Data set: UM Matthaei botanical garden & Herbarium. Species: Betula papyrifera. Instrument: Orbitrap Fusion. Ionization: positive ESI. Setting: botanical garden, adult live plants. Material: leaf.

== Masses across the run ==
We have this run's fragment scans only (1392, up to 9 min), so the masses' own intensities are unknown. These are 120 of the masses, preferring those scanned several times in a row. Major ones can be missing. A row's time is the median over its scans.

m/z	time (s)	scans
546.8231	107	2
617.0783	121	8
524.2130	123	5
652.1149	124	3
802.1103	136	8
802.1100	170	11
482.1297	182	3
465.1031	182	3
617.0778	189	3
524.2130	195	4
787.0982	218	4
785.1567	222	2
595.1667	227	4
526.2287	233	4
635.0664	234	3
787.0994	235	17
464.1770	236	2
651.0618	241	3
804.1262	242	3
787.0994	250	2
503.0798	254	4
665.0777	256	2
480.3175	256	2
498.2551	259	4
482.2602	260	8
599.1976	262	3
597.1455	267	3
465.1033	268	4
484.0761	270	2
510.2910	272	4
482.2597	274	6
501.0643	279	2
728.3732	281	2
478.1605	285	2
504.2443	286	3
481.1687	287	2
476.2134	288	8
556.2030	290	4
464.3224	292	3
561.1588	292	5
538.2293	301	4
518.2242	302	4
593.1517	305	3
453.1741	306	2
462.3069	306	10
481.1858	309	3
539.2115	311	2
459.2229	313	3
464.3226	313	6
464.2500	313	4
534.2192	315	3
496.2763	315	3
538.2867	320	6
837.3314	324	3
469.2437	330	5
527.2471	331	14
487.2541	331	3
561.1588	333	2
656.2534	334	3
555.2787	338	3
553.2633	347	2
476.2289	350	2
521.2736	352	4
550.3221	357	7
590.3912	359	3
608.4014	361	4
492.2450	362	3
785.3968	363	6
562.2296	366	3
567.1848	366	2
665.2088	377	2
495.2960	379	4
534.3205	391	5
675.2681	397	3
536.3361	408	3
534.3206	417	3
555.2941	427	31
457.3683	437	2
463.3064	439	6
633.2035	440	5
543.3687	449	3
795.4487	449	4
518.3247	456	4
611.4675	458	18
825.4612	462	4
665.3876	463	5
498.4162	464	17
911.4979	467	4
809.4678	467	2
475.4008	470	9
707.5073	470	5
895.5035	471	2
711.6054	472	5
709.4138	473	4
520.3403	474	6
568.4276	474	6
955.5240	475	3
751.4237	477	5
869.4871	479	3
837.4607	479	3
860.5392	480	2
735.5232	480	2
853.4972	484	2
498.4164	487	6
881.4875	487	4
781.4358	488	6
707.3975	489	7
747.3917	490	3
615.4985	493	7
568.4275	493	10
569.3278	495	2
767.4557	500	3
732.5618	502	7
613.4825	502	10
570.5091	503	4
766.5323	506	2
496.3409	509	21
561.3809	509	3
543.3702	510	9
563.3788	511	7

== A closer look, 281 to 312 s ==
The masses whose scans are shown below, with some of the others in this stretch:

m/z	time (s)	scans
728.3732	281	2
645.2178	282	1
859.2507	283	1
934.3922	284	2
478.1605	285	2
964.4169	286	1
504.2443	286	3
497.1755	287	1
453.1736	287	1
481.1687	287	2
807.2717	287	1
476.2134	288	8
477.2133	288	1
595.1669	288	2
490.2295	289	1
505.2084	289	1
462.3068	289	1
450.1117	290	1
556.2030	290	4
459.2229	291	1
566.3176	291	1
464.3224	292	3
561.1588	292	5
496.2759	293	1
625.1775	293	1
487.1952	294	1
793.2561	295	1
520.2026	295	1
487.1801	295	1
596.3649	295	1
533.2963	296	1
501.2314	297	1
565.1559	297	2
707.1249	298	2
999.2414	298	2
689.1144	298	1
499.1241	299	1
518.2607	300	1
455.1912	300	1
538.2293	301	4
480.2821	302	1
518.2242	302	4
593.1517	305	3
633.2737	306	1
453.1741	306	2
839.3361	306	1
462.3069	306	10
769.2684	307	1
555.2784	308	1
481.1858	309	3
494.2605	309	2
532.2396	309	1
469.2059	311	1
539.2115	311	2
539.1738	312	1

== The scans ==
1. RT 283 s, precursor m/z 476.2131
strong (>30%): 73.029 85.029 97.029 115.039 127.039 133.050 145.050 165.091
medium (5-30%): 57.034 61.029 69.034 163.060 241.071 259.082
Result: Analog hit: Phenylethyl primeveroside | OC1COC(OCC2OC(OCCc3ccccc3)C(O)C(O)C2O)C(O)C1O | [M+NH4]+ | delta +42.0106 | +C2H2O. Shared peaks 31, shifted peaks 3. Ion C21H34NO11+, neutral C21H30O11. Treat the relationship as a lead only.
Peak assignments: 57.034 C3H5O+; 61.029 C2H5O2+; 69.034 C4H5O+; 73.029 C3H5O2+; 85.029 C4H5O2+; 97.029 C5H5O2+; 115.039 C5H7O3+; 127.039 C6H7O3+; 133.050 C5H9O4+; 145.050 C6H9O4+; 163.060 C6H11O5+; 165.091 C10H13O2+; 241.071 C11H13O6+; 259.082 C11H15O7+

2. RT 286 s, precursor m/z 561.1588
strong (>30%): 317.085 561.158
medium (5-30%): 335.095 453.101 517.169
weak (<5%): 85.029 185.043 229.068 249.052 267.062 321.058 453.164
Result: Likely formula C25H30O13 ([M+Na]+, ion C25H30NaO13+). Confidence 0.99.
Peak assignments: 249.052 C14H10NaO3+; 317.085 C11H18NaO9+; 335.095 C11H20NaO10+; 453.101 C18H22NaO12+ (loss of C7H8O); 517.169 C24H30NaO11+ (loss of CO2); 561.158 C25H30NaO13+ (precursor)
Ranked candidates for C25H30O13 [M+Na]+: O=C(OCc1ccccc1)c1c(O)cccc1OC1OC(COC2OCC(O)C(O)C2O)C(O)C(O)C1O (in silico) (0.15); O=C(OCc1ccccc1)c1c(O)cccc1OC1OC(COC2OCC(O)(CO)C2O)C(O)C(O)C1O (0.08); something else (0.77)

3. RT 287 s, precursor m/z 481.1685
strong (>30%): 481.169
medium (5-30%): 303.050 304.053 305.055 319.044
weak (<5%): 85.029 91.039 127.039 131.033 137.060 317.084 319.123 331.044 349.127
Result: Elutes with scan 1, and the two masses fit one molecule, C21H30O11, as [M+NH4]+ there and [M+Na]+ here. So this ion is probably C21H30NaO11+.

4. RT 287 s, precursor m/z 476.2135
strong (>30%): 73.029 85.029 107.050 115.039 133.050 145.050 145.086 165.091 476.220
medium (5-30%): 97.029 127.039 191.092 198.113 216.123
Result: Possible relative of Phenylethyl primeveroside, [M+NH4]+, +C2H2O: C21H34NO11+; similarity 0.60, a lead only. Ranked ion formulas (unconfirmed): C21H34NO11+ 0.88. Under C21H34NO11+: peaks explained: 216.123 C10H18NO4+, 198.113 C10H16NO3+, 191.092 C8H15O5+, 165.091 C10H13O2+, 145.086 C7H13O3+, 145.050 C6H9O4+, 133.050 C5H9O4+, 127.039 C6H7O3+, 115.039 C5H7O3+, 107.050 C7H7O+, 97.029 C5H5O2+, 85.029 C4H5O2+, 73.029 C3H5O2+.

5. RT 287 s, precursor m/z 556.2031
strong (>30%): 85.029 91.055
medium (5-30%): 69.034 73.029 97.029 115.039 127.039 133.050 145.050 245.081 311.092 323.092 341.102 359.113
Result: Appears at about the same time as scan 2, and together they fit one molecule, C25H30O13, as [M+Na]+ there and [M+NH4]+ here. The ion is then C25H34NO13+.
Peak assignments: 69.034 C4H5O+; 73.029 C3H5O2+; 85.029 C4H5O2+; 91.055 C7H7+; 97.029 C5H5O2+; 115.039 C5H7O3+; 127.039 C6H7O3+; 133.050 C5H9O4+; 145.050 C6H9O4+; 245.081 C14H13O4+; 359.113 C19H19O7+ (loss of C6H15NO6)
Ranked candidates for C25H30O13 [M+NH4]+: O=C(OCc1ccccc1)c1cc(O)ccc1OC1OC(COC2OCC(O)C(O)C2O)C(O)C(O)C1O (in silico) (0.08); O=C(OCc1ccccc1)c1c(O)cccc1OC1OC(COC2OCC(O)C(O)C2O)C(O)C(O)C1O (in silico) (0.05); O=C(OCc1ccccc1)c1ccc(OC2OC(COC3OCC(O)C(O)C3O)C(O)C(O)C2O)cc1O (0.04); something else (0.83)

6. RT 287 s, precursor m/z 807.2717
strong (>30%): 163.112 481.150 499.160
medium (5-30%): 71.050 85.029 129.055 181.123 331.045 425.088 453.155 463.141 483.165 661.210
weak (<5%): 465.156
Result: Best ion formula, uncertain: C38H47O19+. Confidence 0.59.
Peak assignments: 71.050 C4H7O+; 85.029 C4H5O2+; 129.055 C6H9O3+; 163.112 C11H15O+; 181.123 C11H17O2+; 425.088 C22H17O9+; 453.155 C25H25O8+; 463.141 C26H23O8+; 465.156 C26H25O8+; 481.150 C26H25O9+; 499.160 C26H27O10+

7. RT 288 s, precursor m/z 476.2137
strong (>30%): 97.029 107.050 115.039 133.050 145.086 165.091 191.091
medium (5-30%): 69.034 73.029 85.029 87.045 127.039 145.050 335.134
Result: [M+NH4]+ of C21H30O11; a weak lead is Gein, C=CCc1ccc(OC2OC(COC3OCC(O)C(O)C3O)C(O)C(O)C2O)c(OC)c1 or something close to it. Confidence 0.50.
Peak assignments: 69.034 C4H5O+; 73.029 C3H5O2+; 85.029 C4H5O2+; 87.045 C4H7O2+; 97.029 C5H5O2+; 107.050 C7H7O+; 115.039 C5H7O3+; 127.039 C6H7O3+; 133.050 C5H9O4+; 145.050 C6H9O4+; 145.086 C7H13O3+; 165.091 C10H13O2+; 191.091 C8H15O5+; 335.134 C14H23O9+ (loss of C7H11NO2)

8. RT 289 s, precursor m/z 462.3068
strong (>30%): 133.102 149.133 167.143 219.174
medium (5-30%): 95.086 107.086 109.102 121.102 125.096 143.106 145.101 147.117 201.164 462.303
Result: Likely formula C23H40O8 ([M+NH4]+, ion C23H44NO8+). Confidence 0.80.
Peak assignments: 95.086 C7H11+; 107.086 C8H11+; 109.102 C8H13+; 121.102 C9H13+; 125.096 C8H13O+; 133.102 C10H13+; 143.106 C8H15O2+; 145.101 C11H13+; 147.117 C11H15+; 149.133 C11H17+; 167.143 C11H19O+; 201.164 C15H21+; 219.174 C15H23O+; 462.303 C23H44NO8+ (precursor)

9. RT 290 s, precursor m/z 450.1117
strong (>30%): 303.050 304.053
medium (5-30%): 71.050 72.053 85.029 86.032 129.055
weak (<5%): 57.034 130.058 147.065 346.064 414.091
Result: Best ion formula, uncertain: C21H21O11+. The selected precursor is its M+1 isotope peak.

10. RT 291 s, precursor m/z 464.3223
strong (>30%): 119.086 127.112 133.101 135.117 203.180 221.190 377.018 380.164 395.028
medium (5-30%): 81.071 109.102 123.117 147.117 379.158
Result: Likely formula C23H42O8 ([M+NH4]+, ion C23H46NO8+). This scan alone may not settle the call. Confidence 0.90.
Peak assignments: 81.071 C6H9+; 109.102 C8H13+; 119.086 C9H11+; 123.117 C9H15+; 127.112 C8H15O+; 133.101 C10H13+; 135.117 C10H15+; 147.117 C11H15+; 203.180 C15H23+; 221.190 C15H25O+

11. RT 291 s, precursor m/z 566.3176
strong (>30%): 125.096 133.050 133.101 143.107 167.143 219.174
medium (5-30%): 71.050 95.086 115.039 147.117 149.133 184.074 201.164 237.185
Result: Likely formula C26H44O12 ([M+NH4]+, ion C26H48NO12+). Confidence 0.98.
Peak assignments: 71.050 C4H7O+; 95.086 C7H11+; 115.039 C5H7O3+; 125.096 C8H13O+; 133.050 C5H9O4+; 133.101 C10H13+; 143.107 C8H15O2+; 147.117 C11H15+; 149.133 C11H17+; 167.143 C11H19O+; 201.164 C15H21+; 219.174 C15H23O+; 237.185 C15H25O2+

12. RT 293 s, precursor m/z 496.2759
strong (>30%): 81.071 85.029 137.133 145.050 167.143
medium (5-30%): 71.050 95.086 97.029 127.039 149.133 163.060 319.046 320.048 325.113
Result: Likely formula C22H38O11 ([M+NH4]+, ion C22H42NO11+). Confidence 0.94.
Peak assignments: 71.050 C4H7O+; 81.071 C6H9+; 85.029 C4H5O2+; 95.086 C7H11+; 97.029 C5H5O2+; 127.039 C6H7O3+; 137.133 C10H17+; 145.050 C6H9O4+; 149.133 C11H17+; 163.060 C6H11O5+; 167.143 C11H19O+; 325.113 C12H21O10+ (loss of C10H21NO)
Ranked candidates for C22H38O11 [M+NH4]+: Jasminoside N, CC(C)=CCCC(C)=CCOC1OC(COC2OC(CO)C(O)C(O)C2O)C(O)C(O)C1O (0.12); C=CC(C)(CCC=C(C)C)OC1OC(CO)C(OC2OC(CO)C(O)C(O)C2O)C(O)C1O (0.09); CC(C)=CCCC(C)=CCOC1OC(CO)C(OC2OC(CO)C(O)C(O)C2O)C(O)C1O (0.06); C=CC(C)(CCC=C(C)C)OC1OC(COC2OC(CO)C(O)C(O)C2O)C(O)C(O)C1O (in silico) (0.03); something else (0.70)

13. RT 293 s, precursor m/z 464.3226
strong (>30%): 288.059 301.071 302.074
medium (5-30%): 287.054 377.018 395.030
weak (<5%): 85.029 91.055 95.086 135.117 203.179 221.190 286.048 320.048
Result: Ion formula C23H46NO8+; adduct and structure open. This scan alone may not settle the call. Much of the strong signal is not assigned to this ion.

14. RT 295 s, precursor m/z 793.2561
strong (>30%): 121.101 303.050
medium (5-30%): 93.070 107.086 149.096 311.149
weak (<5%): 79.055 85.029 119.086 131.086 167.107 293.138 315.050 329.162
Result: Ion formula C37H45O19+; adduct and structure open.

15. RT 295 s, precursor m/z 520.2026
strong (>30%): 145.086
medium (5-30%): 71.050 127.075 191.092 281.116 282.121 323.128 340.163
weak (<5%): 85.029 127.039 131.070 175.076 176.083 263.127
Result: Likely formula C22H30O13 ([M+NH4]+, ion C22H34NO13+). Confidence 0.88. Class: Organooxygen compounds. This scan alone may not settle the call.
Peak assignments: 71.050 C4H7O+; 127.075 C7H11O2+; 131.070 C6H11O3+; 145.086 C7H13O3+; 191.092 C8H15O5+; 323.128 C20H19O4+

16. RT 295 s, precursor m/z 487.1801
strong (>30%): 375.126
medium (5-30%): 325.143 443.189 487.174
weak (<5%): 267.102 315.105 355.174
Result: Best ion formula, uncertain: C22H31O12+. This ion alone may not settle the call.

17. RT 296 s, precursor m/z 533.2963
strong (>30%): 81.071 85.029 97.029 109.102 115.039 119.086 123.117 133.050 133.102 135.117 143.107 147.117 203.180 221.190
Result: Ion formula C26H45O11+; adduct and structure open. Confidence 0.96.
Peak assignments: 81.071 C6H9+; 85.029 C4H5O2+; 97.029 C5H5O2+; 109.102 C8H13+; 115.039 C5H7O3+; 119.086 C9H11+; 123.117 C9H15+; 133.050 C5H9O4+; 133.102 C10H13+; 135.117 C10H15+; 143.107 C8H15O2+; 147.117 C11H15+; 203.180 C15H23+; 221.190 C15H25O+

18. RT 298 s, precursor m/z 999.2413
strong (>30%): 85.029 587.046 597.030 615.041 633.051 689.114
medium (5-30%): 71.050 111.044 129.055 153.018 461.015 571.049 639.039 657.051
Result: Fragments with one fitting formula: 129.055 C6H9O3+, 111.044 C6H7O2+, 85.029 C4H5O2+, 71.050 C4H7O+.

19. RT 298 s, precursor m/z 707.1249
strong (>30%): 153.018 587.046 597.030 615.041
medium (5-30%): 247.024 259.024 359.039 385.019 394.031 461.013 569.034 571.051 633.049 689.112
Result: Formula C28H22ClF3N8O9 ([M+H]+), rings plus double bonds: 20. No structure assigned.
Peak assignments: 597.030 C26H11ClF3N5O7+•; 615.041 C26H13ClF3N5O8+•; 633.049 C24H13ClF3N8O8+ (loss of C4H10O); 689.112 C28H21ClF3N8O8+ (loss of H2O)

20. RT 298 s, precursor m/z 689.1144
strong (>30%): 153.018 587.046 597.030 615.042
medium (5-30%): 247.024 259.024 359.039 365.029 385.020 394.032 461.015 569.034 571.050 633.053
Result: Elutes with scan 19, and together they fit one molecule, C28H22ClF3N8O9, as [M+H]+ there and [M+H-H2O]+ here. Going by this scan only: Best ion formula, uncertain: C34H25O16+. Confidence 0.51.
Peak assignments: 153.018 C7H5O4+; 247.024 C12H7O6+; 259.024 C13H7O6+; 587.046 C29H15O14+ (loss of C5H10O2); 633.053 C30H17O16+ (loss of C4H8)

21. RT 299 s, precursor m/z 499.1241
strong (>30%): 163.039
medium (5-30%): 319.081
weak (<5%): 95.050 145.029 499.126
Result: [M+H-H2O]+ of C25H24O12: Isochlorogenic acid A, O=C(C=Cc1ccc(O)c(O)c1)OC1CC(O)(C(=O)O)CC(OC(=O)C=Cc2ccc(O)c(O)c2)C1O, or an isomer much like it. Confidence 0.94. Class: Organooxygen compounds.
Peak assignments: 163.039 C9H7O3+; 319.081 C16H15O7+ (loss of C9H8O4); 499.126 C25H23O11+ (precursor)
Ranked candidates: Isochlorogenic acid A, O=C(C=Cc1ccc(O)c(O)c1)OC1CC(O)(C(=O)O)CC(OC(=O)C=Cc2ccc(O)c(O)c2)C1O as [M+H-H2O]+ (0.40); 3,4-di-O-caffeoylquinic acid, O=C(C=Cc1ccc(O)c(O)c1)OC1CC(O)(C(=O)O)CC(O)C1OC(=O)C=Cc1ccc(O)c(O)c1 as [M+H-H2O]+ (0.06); Cynarin, O=C(C=Cc1ccc(O)c(O)c1)OC1CC(OC(=O)C=Cc2ccc(O)c(O)c2)(C(=O)O)CC(O)C1O as [M+H-H2O]+ (0.06); 3,4-Dicaffeoyl-1,5-quinolactone, O=C(C=Cc1ccc(O)c(O)c1)OC1CC2(O)CC(OC2=O)C1OC(=O)C=Cc1ccc(O)c(O)c1 as [M+H]+ (0.05); something else (0.43)

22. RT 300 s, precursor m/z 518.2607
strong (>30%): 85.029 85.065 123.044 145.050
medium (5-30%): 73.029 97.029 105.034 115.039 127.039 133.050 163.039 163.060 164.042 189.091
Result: Likely formula C24H36O11 ([M+NH4]+, ion C24H40NO11+). This scan alone may not settle the call. Confidence 0.80.
Peak assignments: 73.029 C3H5O2+; 85.029 C4H5O2+; 85.065 C5H9O+; 97.029 C5H5O2+; 105.034 C7H5O+; 115.039 C5H7O3+; 123.044 C7H7O2+; 127.039 C6H7O3+; 133.050 C5H9O4+; 145.050 C6H9O4+; 163.039 C9H7O3+; 163.060 C6H11O5+; 189.091 C12H13O2+

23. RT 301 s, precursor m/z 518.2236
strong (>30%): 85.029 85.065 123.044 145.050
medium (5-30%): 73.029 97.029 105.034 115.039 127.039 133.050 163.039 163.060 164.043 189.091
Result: Likely formula C23H32O12 ([M+NH4]+, ion C23H36NO12+). Confidence 0.99.
Peak assignments: 73.029 C3H5O2+; 85.029 C4H5O2+; 85.065 C5H9O+; 97.029 C5H5O2+; 105.034 C7H5O+; 115.039 C5H7O3+; 123.044 C7H7O2+; 127.039 C6H7O3+; 133.050 C5H9O4+; 145.050 C6H9O4+; 163.039 C9H7O3+; 163.060 C6H11O5+; 189.091 C12H13O2+

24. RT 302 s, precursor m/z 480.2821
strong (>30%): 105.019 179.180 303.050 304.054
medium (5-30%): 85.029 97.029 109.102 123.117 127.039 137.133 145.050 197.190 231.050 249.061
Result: Likely formula C22H38O10 ([M+NH4]+, ion C22H42NO10+). Confidence 0.94.
Peak assignments: 85.029 C4H5O2+; 97.029 C5H5O2+; 105.019 C3H5O4+; 109.102 C8H13+; 123.117 C9H15+; 127.039 C6H7O3+; 137.133 C10H17+; 145.050 C6H9O4+; 179.180 C13H23+; 197.190 C13H25O+; 231.050 C9H11O7+; 249.061 C9H13O8+

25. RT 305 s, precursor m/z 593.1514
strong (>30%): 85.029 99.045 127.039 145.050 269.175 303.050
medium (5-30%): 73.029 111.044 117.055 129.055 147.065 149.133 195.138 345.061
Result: Likely formula C27H28O15 ([M+H]+, ion C27H29O15+). Confidence 0.82.
Peak assignments: 73.029 C3H5O2+; 85.029 C4H5O2+; 99.045 C5H7O2+; 111.044 C6H7O2+; 117.055 C5H9O3+; 127.039 C6H7O3+; 129.055 C6H9O3+; 145.050 C6H9O4+; 147.065 C6H11O4+; 149.133 C11H17+; 195.138 C12H19O2+; 303.050 C15H11O7+; 345.061 C17H13O8+

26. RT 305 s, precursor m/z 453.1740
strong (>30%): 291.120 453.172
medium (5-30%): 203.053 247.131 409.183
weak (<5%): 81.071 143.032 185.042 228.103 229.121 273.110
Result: Likely formula C20H30O10 ([M+Na]+, ion C20H30NaO10+). Confidence 0.99.
Peak assignments: 185.042 C6H10NaO5+; 203.053 C6H12NaO6+; 229.121 C13H18NaO2+; 247.131 C13H20NaO3+; 273.110 C14H18NaO4+ (loss of C6H12O6); 291.120 C14H20NaO5+ (loss of C6H10O5); 453.172 C20H30NaO10+ (precursor)

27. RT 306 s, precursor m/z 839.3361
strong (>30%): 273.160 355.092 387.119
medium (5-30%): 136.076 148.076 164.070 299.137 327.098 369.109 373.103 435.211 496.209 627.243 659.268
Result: Best ion formula, uncertain: C41H51N4O15+. This scan alone may not settle the call. Confidence 0.69.
Peak assignments: 136.076 C8H10NO+; 148.076 C9H10NO+; 164.070 C7H8N4O+•; 273.160 C16H21N2O2+; 299.137 C14H21NO6+•; 327.098 C17H15N2O5+; 369.109 C19H17N2O6+; 435.211 C17H31N4O9+; 496.209 C26H30N3O7+; 627.243 C28H39N2O14+; 659.268 C29H43N2O15+ (loss of C12H8N2)
Ranked candidates for C41H50N4O15 [M+H]+: Ep-PxB-2, COC(=O)C1C(=O)c2c([nH]c(Cc3[nH]c(C=O)c(C)c3CCOC3OC(CO)C(O)C(O)C3O)c2C)C1c1[nH]c(C=C2NC(=O)C(C(O)CO)=C2C)c(C)c1CCC(=O)O (0.28); something else (0.72)

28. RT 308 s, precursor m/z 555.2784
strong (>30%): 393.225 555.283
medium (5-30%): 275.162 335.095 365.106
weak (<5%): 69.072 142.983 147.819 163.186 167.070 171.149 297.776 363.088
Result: Ranked ion formulas (unconfirmed): C26H44NaO11+ 0.55. The first would be C26H44O11 as [M+Na]+. Under C26H44NaO11+: assigned ions: 393.225 C20H34NaO6+, 365.106 C12H22NaO11+, 335.095 C11H20NaO10+, 275.162 C15H24NaO3+.

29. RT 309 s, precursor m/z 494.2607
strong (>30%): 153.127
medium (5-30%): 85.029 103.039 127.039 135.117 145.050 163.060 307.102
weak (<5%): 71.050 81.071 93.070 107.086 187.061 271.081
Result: Likely formula C22H36O11 ([M+NH4]+, ion C22H40NO11+). Confidence 0.99.
Peak assignments: 71.050 C4H7O+; 85.029 C4H5O2+; 93.070 C7H9+; 103.039 C4H7O3+; 127.039 C6H7O3+; 135.117 C10H15+; 145.050 C6H9O4+; 153.127 C10H17O+; 163.060 C6H11O5+

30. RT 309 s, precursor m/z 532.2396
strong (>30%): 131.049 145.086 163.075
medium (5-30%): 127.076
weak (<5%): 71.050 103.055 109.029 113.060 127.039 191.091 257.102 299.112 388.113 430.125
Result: Best ion formula, uncertain: C24H38NO12+. This scan alone may not settle the call. Confidence 0.73.
Peak assignments: 71.050 C4H7O+; 127.076 C7H11O2+; 131.049 C9H7O+; 145.086 C7H13O3+; 163.075 C10H11O2+

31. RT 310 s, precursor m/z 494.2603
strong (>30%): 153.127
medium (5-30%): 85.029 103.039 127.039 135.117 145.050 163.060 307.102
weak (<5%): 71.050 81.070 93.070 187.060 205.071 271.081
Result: Likely formula C22H36O11 ([M+NH4]+, ion C22H40NO11+). Confidence 0.99.
Peak assignments: 85.029 C4H5O2+; 103.039 C4H7O3+; 127.039 C6H7O3+; 135.117 C10H15+; 145.050 C6H9O4+; 153.127 C10H17O+; 163.060 C6H11O5+; 307.102 C12H19O9+ (loss of C10H21NO2)

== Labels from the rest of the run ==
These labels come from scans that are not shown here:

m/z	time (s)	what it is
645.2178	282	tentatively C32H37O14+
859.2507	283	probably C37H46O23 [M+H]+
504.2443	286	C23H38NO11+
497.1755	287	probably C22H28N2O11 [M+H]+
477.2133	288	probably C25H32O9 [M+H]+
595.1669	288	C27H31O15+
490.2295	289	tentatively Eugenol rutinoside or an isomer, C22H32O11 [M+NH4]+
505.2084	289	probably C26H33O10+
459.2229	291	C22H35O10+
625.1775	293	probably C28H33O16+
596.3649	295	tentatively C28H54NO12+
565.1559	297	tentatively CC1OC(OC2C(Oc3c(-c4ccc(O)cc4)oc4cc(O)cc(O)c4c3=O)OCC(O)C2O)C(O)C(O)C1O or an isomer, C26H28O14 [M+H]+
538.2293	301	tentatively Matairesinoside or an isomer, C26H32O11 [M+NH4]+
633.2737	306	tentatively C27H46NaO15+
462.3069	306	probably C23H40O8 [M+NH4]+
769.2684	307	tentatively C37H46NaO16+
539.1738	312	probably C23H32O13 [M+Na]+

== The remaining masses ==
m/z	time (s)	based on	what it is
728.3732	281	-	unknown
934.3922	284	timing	probably [2M+NH4]+ of the molecule that gives 476.2134 (tentatively Gein or an isomer)
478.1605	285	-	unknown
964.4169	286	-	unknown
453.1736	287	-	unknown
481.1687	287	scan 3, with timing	probably [M+Na]+ of the molecule that gives 476.2134 (tentatively Gein or an isomer)
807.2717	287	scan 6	tentatively C38H47O19+
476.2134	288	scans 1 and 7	tentatively Gein or an isomer, C21H30O11 [M+NH4]+
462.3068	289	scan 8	probably C23H40O8 [M+NH4]+
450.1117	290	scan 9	perhaps an isotope peak of C21H21O11+
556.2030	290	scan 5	probably C25H30O13 [M+NH4]+
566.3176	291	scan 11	probably C26H44O12 [M+NH4]+
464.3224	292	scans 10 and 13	probably C23H42O8 [M+NH4]+
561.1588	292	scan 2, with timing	probably [M+Na]+ of the molecule that gives 556.2030 (C25H30O13)
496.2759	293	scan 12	probably C22H38O11 [M+NH4]+
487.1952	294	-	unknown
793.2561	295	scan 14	probably C37H45O19+
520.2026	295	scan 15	probably C22H30O13 [M+NH4]+
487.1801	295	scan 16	tentatively C22H31O12+
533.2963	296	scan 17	C26H45O11+
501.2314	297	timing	probably [M+Na]+ of the molecule that gives 496.2759 (C22H38O11)
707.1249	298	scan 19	probably C28H22ClF3N8O9 [M+H]+
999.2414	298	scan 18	unknown
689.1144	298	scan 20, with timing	tentatively C34H25O16+, though it may just be [M+H-H2O]+ of the molecule that gives 707.1249 (C28H22ClF3N8O9)
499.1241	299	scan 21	Isochlorogenic acid A or an isomer, C25H24O12 [M+H-H2O]+
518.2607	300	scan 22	probably C24H36O11 [M+NH4]+
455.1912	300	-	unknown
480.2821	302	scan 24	probably C22H38O10 [M+NH4]+
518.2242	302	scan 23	probably C23H32O12 [M+NH4]+
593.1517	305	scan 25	probably C27H28O15 [M+H]+
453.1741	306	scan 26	probably C20H30O10 [M+Na]+
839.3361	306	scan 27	tentatively C41H51N4O15+
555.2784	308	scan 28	unknown
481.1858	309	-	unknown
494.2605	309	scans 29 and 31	probably C22H36O11 [M+NH4]+
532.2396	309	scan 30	tentatively C24H38NO12+
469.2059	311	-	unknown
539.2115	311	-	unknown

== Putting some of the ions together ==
- At 288 s, 3 masses probably come from one molecule, tentatively Gein or an isomer (C21H30O11): 476.2134 [M+NH4]+, 481.1687 [M+Na]+ and 934.3922 [2M+NH4]+.
- At 290 s, 2 masses probably come from one molecule, C25H30O13: 556.2030 [M+NH4]+ and 561.1588 [M+Na]+.
- At 293 s, 2 masses probably come from one molecule, C22H38O11: 496.2759 [M+NH4]+ and 501.2314 [M+Na]+.